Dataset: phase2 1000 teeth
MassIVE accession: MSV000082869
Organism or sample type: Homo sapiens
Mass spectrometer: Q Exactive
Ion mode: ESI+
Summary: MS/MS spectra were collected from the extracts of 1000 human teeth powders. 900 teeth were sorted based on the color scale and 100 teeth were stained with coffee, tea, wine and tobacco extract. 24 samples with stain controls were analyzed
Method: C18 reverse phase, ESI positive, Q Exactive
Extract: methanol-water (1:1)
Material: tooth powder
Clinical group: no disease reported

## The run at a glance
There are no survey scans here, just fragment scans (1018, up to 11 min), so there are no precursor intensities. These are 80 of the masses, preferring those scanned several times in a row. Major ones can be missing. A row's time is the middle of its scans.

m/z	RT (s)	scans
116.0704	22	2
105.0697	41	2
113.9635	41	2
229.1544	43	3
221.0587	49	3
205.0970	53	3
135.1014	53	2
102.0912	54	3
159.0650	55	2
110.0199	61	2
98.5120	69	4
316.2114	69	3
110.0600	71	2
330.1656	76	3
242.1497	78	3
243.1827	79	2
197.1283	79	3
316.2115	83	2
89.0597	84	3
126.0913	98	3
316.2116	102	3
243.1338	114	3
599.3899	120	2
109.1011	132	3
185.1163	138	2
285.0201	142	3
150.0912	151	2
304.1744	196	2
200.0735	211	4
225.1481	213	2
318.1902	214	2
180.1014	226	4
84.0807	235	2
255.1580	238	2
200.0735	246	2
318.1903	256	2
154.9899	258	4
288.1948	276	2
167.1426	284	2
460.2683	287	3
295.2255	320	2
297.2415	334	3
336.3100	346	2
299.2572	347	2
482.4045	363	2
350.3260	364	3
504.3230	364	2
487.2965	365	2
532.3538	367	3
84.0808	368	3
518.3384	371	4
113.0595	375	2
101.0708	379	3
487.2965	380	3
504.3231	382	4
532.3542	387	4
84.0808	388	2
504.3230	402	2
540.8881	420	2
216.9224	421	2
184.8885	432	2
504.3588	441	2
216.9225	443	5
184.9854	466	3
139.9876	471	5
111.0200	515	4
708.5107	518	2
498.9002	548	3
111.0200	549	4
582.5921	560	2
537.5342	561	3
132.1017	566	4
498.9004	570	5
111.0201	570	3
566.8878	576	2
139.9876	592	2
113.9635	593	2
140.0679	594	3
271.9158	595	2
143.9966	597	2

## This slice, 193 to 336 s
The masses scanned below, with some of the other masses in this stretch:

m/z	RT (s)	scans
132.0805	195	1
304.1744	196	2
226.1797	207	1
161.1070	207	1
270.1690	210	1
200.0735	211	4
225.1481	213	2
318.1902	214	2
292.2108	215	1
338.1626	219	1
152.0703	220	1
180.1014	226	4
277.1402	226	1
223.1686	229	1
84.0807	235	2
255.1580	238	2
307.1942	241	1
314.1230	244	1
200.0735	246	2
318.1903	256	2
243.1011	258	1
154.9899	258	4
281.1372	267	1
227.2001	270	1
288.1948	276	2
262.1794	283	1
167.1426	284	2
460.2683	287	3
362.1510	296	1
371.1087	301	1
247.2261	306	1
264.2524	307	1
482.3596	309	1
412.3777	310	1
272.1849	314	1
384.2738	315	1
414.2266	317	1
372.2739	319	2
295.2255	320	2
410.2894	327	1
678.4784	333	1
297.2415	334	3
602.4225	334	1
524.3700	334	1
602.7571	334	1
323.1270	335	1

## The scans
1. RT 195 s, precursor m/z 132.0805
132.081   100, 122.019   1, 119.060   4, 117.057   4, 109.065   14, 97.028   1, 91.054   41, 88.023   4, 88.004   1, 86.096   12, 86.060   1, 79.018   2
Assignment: Ion formula C9H10N+; adduct and structure open. Confidence 0.99. Class: Benzene and substituted derivatives.
Assigned peaks: 91.054: C7H7+ (loss of C2H3N); 132.081: C9H10N+ (precursor)

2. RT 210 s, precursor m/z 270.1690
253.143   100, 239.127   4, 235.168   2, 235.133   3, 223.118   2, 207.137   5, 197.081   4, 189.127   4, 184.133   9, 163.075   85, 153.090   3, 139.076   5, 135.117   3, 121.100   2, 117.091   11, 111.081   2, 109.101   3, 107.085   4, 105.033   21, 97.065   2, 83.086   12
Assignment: Tentative composition C14H24NO4+. Confidence 0.83.
Assigned peaks: 83.086: C6H11+; 105.033: C7H5O+; 117.091: C6H13O2+; 139.076: C8H11O2+; 184.133: C10H18NO2+ (loss of C4H6O2); 197.081: C10H13O4+ (loss of C4H11N); 207.137: C13H19O2+ (loss of CH5NO2); 239.127: C13H19O4+ (loss of CH5N); 253.143: C14H21O4+ (loss of NH3)

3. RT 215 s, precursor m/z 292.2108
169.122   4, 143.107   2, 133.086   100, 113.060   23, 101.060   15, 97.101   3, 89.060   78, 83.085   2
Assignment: Tentative composition C14H30NO5+. Confidence 0.66.
Assigned peaks: 89.060: C4H9O2+; 101.060: C5H9O2+; 113.060: C6H9O2+; 133.086: C6H13O3+

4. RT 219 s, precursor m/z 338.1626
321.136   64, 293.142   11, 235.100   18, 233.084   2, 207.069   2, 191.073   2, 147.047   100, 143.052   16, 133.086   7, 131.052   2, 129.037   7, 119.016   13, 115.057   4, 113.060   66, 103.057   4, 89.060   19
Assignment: Ion formula C14H28NO6S+; adduct and structure open. Confidence 0.92.
Assigned peaks: 89.060: C4H9O2+; 103.057: C5H11S+; 113.060: C6H9O2+; 119.016: C4H7O2S+; 129.037: C6H9OS+; 133.086: C6H13O3+; 143.052: C7H11OS+; 147.047: C6H11O2S+; 235.100: C10H19O4S+; 293.142: C13H25O5S+ (loss of CH3NO); 321.136: C14H25O6S+ (loss of NH3)

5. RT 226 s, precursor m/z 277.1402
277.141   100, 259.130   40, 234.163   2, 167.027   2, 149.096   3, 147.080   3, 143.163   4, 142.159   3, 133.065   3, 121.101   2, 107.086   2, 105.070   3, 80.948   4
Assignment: Ion formula C14H22NaO4+; adduct and structure open. Another ion of the same compound would help confirm this. Confidence 0.91.
Assigned peaks: 105.070: C8H9+; 107.086: C8H11+; 121.101: C9H13+; 133.065: C9H9O+; 147.080: C10H11O+; 149.096: C10H13O+; 259.130: C14H20NaO3+ (loss of H2O); 277.141: C14H22NaO4+ (precursor)

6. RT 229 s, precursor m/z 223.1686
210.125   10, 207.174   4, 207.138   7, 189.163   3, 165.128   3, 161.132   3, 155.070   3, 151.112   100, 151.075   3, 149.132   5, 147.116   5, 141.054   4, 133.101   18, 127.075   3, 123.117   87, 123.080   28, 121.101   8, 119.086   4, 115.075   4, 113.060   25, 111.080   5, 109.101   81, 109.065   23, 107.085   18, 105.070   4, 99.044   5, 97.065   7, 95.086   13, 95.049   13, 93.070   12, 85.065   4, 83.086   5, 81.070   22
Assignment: Ion formula C14H23O2+; adduct and structure open. Confidence 0.99.
Chance of each structure: CC=CCOC(=O)C1C(C=C(C)C)C1(C)C as [M+H]+, p=0.05; CC(=CCO)CCC=C(C)C1OC(C)C(C)O1 as [M+H-H2O]+, p=0.04; 3-hydroxybutan-2-yl (2E)-3,7-dimethylocta-2,6-dienoate, CC(C)=CCCC(C)=CC(=O)OC(C)C(C)O as [M+H-H2O]+, p=0.03; something else, p=0.88
Assigned peaks: 81.070: C6H9+; 83.086: C6H11+; 85.065: C5H9O+; 93.070: C7H9+; 95.049: C6H7O+; 95.086: C7H11+; 97.065: C6H9O+; 99.044: C5H7O2+; 107.085: C8H11+; 109.065: C7H9O+; 109.101: C8H13+; 111.080: C7H11O+; 113.060: C6H9O2+; 121.101: C9H13+; 123.080: C8H11O+; 123.117: C9H15+; 133.101: C10H13+ (loss of C4H10O2); 147.116: C11H15+ (loss of C3H8O2); 149.132: C11H17+ (loss of C3H6O2); 151.112: C10H15O+ (loss of C4H8O); 207.138: C13H19O2+ (loss of CH4)

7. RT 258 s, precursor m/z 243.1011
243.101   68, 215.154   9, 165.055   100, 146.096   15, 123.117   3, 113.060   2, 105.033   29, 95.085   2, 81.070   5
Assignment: Ion formula C15H15O3+; adduct and structure open. Confidence 1.00. Class: Benzene and substituted derivatives.
Assigned peaks: 81.070: C6H9+; 105.033: C7H5O+; 165.055: C9H9O3+ (loss of C6H6); 243.101: C15H15O3+ (precursor)

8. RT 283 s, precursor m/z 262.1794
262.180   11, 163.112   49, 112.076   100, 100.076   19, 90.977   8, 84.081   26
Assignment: Ion formula C16H24NO2+; adduct and structure open. Confidence 0.99.
Assigned peaks: 84.081: C5H10N+; 100.076: C5H10NO+; 112.076: C6H10NO+; 163.112: C11H15O+ (loss of C5H9NO); 262.180: C16H24NO2+ (precursor)

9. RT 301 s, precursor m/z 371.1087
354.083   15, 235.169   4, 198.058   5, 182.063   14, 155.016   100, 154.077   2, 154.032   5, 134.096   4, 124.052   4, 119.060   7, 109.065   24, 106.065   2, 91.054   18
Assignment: Ion C16H23N2O4S2+, likely [M+NH4]+ of C16H19NO4S2; structure open. Confidence 0.96. Class: Benzene and substituted derivatives.
Chance of each structure for C16H19NO4S2 [M+NH4]+: CCN(S(=O)(=O)c1ccc(C)cc1)S(=O)(=O)c1ccc(C)cc1, p=0.49; CCN(S(=O)(=O)c1ccccc1C)S(=O)(=O)c1ccccc1C, p=0.10; something else, p=0.41
Assigned peaks: 91.054: C7H7+; 109.065: C7H9O+; 119.060: C7H7N2+; 134.096: C9H12N+; 154.032: C7H8NOS+; 155.016: C7H7O2S+; 182.063: C9H12NOS+; 198.058: C9H12NO2S+; 354.083: C16H20NO4S2+ (loss of NH3)

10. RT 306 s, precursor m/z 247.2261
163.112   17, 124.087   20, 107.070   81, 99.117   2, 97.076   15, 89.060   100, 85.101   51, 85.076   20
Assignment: [M+H]+ of C14H30O3; a weak lead is 2-(2-decoxyethoxy)ethanol, CCCCCCCCCCOCCOCCO or something close to it. Confidence 0.60.
Assigned peaks: 85.101: C6H13+; 107.070: C4H11O3+

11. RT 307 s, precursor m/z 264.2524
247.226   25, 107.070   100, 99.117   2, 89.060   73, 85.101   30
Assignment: Appears at about the same time as scan 10, and together they fit one molecule, C14H30O3, as [M+H]+ there and [M+NH4]+ here. The ion is then C14H34NO3+.
Chance of each structure for C14H30O3 [M+NH4]+: 2-(2-decoxyethoxy)ethanol, CCCCCCCCCCOCCOCCO, p=0.30; 2-[2-(8-methylnonoxy)ethoxy]ethanol, CC(C)CCCCCCCOCCOCCO, p=0.07; something else, p=0.63
Assigned peaks: 85.101: C6H13+; 107.070: C4H11O3+; 247.226: C14H31O3+ (loss of NH3)

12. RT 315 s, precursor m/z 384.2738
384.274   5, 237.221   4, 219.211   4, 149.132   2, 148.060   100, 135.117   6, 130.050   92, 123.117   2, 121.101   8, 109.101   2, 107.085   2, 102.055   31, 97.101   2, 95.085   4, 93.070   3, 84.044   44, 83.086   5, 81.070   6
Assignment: Lipid FA 16:1 amide of glutamic acid (C21H37NO5, [M+H]+), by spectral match. (N-acyl amide).
Assigned peaks: 81.070: C6H9+; 83.086: C6H11+; 84.044: C4H6NO+; 93.070: C7H9+; 95.085: C7H11+; 97.101: C7H13+; 102.055: C4H8NO2+; 107.085: C8H11+; 109.101: C8H13+; 121.101: C9H13+; 123.117: C9H15+; 130.050: C5H8NO3+; 135.117: C10H15+; 148.060: C5H10NO4+; 149.132: C11H17+; 219.211: C16H27+; 237.221: C16H29O+; 384.274: C21H38NO5+ (precursor)

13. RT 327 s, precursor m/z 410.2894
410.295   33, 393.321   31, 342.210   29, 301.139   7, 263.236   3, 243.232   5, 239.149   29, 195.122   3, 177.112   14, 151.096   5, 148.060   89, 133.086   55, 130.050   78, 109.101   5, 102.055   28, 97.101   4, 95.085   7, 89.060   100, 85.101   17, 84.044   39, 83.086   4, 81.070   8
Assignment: Ion C23H40NO5+, likely [M+H]+ of C23H39NO5; structure open. Confidence 0.96. Class: Carboxylic acids and derivatives.
Assigned peaks: 81.070: C6H9+; 83.086: C6H11+; 84.044: C4H6NO+; 85.101: C6H13+; 95.085: C7H11+; 102.055: C4H8NO2+; 109.101: C8H13+; 130.050: C5H8NO3+; 148.060: C5H10NO4+; 151.096: C6H15O4+; 243.232: C15H31O2+

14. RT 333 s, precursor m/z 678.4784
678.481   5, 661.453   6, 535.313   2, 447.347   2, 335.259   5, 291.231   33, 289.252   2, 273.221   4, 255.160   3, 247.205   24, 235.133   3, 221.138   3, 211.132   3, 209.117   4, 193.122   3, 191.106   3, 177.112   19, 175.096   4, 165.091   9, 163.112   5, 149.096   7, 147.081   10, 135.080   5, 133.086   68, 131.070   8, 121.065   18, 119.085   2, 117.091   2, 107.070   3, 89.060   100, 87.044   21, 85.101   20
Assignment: [M+NH4]+ of C35H64O11; a weak lead is CCCCCCCCCc1ccc(OCCOCCOCCOCCOCCOCCOCCOCCOCCOCCO)cc1 or something close to it. Confidence 0.52. Class: Phenol ethers.
Chance of each structure for C35H64O11 [M+NH4]+: CCCCCCCCCc1ccc(OCCOCCOCCOCCOCCOCCOCCOCCOCCOCCO)cc1, p=0.18; CCCCCCC(C)(C)c1ccc(OCCOCCOCCOCCOCCOCCOCCOCCOCCOCCO)cc1, p=0.14; CC(C)CC(C)CC(C)c1ccc(OCCOCCOCCOCCOCCOCCOCCOCCOCCOCCO)cc1, p=0.06; something else, p=0.62
Assigned peaks: 85.101: C6H13+; 87.044: C4H7O2+; 89.060: C4H9O2+; 121.065: C8H9O+; 131.070: C6H11O3+; 133.086: C6H13O3+; 135.080: C9H11O+; 147.081: C10H11O+; 149.096: C10H13O+; 163.112: C11H15O+; 165.091: C10H13O2+; 175.096: C8H15O4+; 177.112: C8H17O4+; 209.117: C12H17O3+; 247.205: C17H27O+; 273.221: C19H29O+; 291.231: C19H31O2+; 335.259: C21H35O3+; 661.453: C35H65O11+ (loss of NH3); 678.481: C35H68NO11+ (precursor)

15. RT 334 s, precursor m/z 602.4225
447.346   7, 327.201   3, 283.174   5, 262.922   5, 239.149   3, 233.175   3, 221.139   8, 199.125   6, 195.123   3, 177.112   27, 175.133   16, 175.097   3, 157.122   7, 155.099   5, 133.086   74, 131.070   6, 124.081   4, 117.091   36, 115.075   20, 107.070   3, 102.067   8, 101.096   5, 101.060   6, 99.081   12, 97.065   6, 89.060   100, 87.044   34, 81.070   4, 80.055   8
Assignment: By mass alone: 157.122 C9H17O2+, 133.086 C6H13O3+, 131.070 C6H11O3+, 117.091 C6H13O2+, 115.075 C6H11O2+, 101.096 C6H13O+, 101.060 C5H9O2+, 99.081 C6H11O+, 97.065 C6H9O+, 89.060 C4H9O2+, 87.044 C4H7O2+. Tentative formulas, best first: C30H61NNaO9+, score 0.16.

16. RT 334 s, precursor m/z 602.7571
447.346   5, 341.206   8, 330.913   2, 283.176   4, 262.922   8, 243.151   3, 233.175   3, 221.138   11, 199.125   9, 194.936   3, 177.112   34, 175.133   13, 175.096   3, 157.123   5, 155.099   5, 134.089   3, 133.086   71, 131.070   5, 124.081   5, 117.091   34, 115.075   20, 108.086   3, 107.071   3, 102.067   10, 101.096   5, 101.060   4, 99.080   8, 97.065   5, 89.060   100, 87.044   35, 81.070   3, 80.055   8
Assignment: By mass alone: 157.123 C9H17O2+, 133.086 C6H13O3+, 117.091 C6H13O2+, 115.075 C6H11O2+, 99.080 C6H11O+, 89.060 C4H9O2+, 87.044 C4H7O2+.

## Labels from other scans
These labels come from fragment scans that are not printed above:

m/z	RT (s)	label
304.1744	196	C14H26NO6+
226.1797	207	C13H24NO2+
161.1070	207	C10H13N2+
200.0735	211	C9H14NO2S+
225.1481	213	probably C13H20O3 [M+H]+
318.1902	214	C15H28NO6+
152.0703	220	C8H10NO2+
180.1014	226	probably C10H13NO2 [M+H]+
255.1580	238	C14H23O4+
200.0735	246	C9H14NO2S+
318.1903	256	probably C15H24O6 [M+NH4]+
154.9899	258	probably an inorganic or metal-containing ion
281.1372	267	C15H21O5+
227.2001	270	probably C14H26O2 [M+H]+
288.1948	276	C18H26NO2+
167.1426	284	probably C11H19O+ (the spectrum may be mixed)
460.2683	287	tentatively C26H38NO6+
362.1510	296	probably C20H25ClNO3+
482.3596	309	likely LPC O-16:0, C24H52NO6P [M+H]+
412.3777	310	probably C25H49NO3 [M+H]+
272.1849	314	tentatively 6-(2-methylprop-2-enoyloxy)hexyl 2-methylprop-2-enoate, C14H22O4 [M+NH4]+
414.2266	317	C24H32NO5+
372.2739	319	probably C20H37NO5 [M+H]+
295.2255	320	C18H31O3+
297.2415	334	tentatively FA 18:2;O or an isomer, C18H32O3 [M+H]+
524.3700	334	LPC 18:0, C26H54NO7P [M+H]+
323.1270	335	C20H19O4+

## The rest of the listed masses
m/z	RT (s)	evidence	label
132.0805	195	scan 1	C9H10N+
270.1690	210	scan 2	tentatively C14H24NO4+
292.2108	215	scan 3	tentatively C14H30NO5+
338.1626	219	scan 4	C14H28NO6S+
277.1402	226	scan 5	probably C14H22NaO4+
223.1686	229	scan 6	C14H23O2+
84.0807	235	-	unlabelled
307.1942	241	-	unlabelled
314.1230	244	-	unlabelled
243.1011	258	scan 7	C15H15O3+
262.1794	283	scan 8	C16H24NO2+
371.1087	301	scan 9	probably C16H19NO4S2 [M+NH4]+
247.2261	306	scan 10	tentatively 2-(2-decoxyethoxy)ethanol or an isomer, C14H30O3 [M+H]+, usually a lab contaminant
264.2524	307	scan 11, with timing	probably [M+NH4]+ of the molecule that gives 247.2261 (tentatively 2-(2-decoxyethoxy)ethanol or an isomer), usually a lab contaminant
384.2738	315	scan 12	putatively FA 16:1 amide of glutamic acid, C21H37NO5 [M+H]+
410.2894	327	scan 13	probably C23H39NO5 [M+H]+
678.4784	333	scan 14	tentatively CCCCCCCCCc1ccc(OCCOCCOCCOCCOCCOCCOCCOCCOCCOCCO)cc1 or an isomer, C35H64O11 [M+NH4]+, usually a lab contaminant
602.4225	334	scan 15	unlabelled
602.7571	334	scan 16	unlabelled

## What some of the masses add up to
- At 306 s, 2 masses probably come from one molecule, tentatively 2-(2-decoxyethoxy)ethanol or an isomer (C14H30O3), usually a lab contaminant: 247.2261 [M+H]+ and 264.2524 [M+NH4]+.